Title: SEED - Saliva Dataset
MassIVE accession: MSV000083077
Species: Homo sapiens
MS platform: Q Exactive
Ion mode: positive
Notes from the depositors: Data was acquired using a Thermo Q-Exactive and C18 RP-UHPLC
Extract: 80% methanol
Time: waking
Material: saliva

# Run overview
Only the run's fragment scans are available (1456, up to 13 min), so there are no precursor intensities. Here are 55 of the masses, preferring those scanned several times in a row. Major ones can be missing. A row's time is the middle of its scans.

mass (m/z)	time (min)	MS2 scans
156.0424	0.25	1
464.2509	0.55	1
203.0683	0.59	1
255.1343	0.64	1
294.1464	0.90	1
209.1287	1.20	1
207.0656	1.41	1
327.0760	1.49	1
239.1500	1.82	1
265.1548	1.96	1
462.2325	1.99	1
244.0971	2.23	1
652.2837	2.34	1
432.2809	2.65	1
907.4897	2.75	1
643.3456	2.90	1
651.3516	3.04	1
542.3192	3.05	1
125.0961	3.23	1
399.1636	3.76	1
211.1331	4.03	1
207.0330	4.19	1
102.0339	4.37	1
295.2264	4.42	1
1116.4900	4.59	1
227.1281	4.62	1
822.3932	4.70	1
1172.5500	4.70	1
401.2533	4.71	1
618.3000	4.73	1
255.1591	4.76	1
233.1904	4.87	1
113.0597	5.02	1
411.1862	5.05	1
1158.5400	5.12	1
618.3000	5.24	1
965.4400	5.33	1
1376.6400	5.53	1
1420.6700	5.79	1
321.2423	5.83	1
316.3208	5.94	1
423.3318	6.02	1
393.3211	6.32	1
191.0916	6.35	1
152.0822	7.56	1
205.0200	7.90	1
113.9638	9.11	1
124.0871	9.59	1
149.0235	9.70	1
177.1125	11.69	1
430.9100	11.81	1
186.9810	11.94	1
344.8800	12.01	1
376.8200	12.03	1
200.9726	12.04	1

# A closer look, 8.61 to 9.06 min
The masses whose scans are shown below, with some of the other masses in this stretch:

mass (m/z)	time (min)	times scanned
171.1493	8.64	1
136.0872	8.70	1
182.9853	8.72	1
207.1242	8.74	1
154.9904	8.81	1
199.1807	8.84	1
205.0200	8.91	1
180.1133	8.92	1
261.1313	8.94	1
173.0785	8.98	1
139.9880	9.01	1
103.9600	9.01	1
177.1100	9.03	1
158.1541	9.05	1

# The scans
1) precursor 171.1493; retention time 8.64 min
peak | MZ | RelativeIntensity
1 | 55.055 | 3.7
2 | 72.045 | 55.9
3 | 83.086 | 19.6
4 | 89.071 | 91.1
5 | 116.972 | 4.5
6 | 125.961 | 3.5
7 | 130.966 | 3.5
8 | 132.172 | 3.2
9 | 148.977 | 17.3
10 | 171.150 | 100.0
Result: C9H19N2O+; most likely C9H18N2O as [M+H]+. No structure assigned.
Assigned peaks: 55.055 C4H7+ | 72.045 C3H6NO+ | 83.086 C6H11+ | 89.071 C3H9N2O+ | 171.150 C9H19N2O+ precursor
Ranked candidates for C9H18N2O [M+H]+: 3-Cyclohexyl-1,1-dimethylurea, CN(C)C(=O)NC1CCCCC1 (22%) | other (78%)

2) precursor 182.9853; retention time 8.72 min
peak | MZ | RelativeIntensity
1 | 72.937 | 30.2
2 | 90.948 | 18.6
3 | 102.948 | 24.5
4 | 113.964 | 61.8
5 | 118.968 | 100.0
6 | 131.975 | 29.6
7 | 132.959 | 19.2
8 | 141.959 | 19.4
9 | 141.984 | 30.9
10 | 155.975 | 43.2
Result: Reads as inorganic or metal-containing ion.

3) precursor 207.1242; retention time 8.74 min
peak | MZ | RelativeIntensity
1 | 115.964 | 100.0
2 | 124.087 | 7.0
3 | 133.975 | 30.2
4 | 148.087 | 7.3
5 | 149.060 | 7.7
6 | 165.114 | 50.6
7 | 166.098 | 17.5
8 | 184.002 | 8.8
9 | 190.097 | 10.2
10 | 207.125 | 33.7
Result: Composition C10H15N4O+; not identified further. A better scan would help confirm this. Some main peaks are unassigned, so the spectrum may be mixed.

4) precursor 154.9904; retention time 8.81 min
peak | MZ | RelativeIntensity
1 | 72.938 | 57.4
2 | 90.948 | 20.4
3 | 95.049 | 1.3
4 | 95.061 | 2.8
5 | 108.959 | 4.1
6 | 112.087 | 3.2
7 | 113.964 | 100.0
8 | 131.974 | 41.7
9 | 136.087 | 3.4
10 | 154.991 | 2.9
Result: Reads as inorganic or metal-containing ion.

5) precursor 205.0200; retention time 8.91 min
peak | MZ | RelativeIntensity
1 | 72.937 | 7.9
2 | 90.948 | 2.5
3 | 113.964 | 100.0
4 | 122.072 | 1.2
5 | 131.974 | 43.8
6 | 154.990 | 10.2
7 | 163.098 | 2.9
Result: Reads as inorganic or metal-containing ion.

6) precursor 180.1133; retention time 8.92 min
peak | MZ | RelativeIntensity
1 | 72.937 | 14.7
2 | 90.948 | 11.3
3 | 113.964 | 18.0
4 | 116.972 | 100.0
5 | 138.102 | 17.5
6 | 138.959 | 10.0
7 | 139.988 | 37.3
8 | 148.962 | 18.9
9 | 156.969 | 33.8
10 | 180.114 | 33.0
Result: Best ion formula, uncertain: C9H14N3O+. This spectrum alone may not be enough to confirm it. Some main peaks are unassigned, so the spectrum may be mixed.

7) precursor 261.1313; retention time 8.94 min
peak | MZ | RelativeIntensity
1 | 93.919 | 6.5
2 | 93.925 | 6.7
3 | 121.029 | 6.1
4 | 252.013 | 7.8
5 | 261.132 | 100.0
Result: Best ion formula, uncertain: C10H22NaO6+. This ion alone may not settle the call.

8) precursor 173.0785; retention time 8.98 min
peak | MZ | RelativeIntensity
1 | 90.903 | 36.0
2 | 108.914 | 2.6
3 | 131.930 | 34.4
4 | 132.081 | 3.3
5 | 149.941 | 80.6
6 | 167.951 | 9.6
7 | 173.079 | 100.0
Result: Reads as inorganic or metal-containing ion.

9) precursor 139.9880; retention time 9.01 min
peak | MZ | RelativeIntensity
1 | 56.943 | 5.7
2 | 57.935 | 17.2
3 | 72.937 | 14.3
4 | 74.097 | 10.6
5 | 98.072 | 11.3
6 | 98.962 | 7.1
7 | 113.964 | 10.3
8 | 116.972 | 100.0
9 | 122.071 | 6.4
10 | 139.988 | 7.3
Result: Likely nickel adduct ion: NiC4H6N2+.

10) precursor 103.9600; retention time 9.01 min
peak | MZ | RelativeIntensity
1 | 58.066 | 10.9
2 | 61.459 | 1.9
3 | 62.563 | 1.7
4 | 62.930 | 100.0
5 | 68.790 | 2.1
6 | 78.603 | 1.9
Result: Reads as inorganic or metal-containing ion. A better scan would help confirm this.

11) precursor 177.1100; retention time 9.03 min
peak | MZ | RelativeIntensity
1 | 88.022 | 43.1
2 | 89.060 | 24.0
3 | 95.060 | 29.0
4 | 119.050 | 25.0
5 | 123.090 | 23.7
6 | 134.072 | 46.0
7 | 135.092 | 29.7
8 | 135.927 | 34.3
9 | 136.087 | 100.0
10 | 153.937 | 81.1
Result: Low-mass fragments fit 95.060 C5H7N2+. No formula scored well. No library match.

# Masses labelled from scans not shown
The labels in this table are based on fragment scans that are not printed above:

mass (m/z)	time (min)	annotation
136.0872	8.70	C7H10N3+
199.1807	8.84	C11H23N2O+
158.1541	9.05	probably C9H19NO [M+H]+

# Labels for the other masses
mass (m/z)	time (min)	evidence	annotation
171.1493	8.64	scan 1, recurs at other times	probably C9H18N2O [M+H]+ (perhaps background, or a peak's tail)
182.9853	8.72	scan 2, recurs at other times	probably an inorganic or metal-containing ion (perhaps background, or a peak's tail)
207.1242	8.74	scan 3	probably C10H15N4O+ (the spectrum may be mixed)
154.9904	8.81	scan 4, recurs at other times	probably an inorganic or metal-containing ion (perhaps background, or a peak's tail)
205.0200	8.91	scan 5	probably an inorganic or metal-containing ion
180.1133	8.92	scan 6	tentatively C9H14N3O+ (the spectrum may be mixed)
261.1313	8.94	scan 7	tentatively C10H22NaO6+
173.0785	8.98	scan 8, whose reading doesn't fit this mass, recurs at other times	unlabelled (perhaps background, or a peak's tail)
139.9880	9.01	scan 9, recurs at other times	probably a nickel adduct ion (perhaps background, or a peak's tail)
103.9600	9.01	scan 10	probably an inorganic or metal-containing ion
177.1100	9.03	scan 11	unlabelled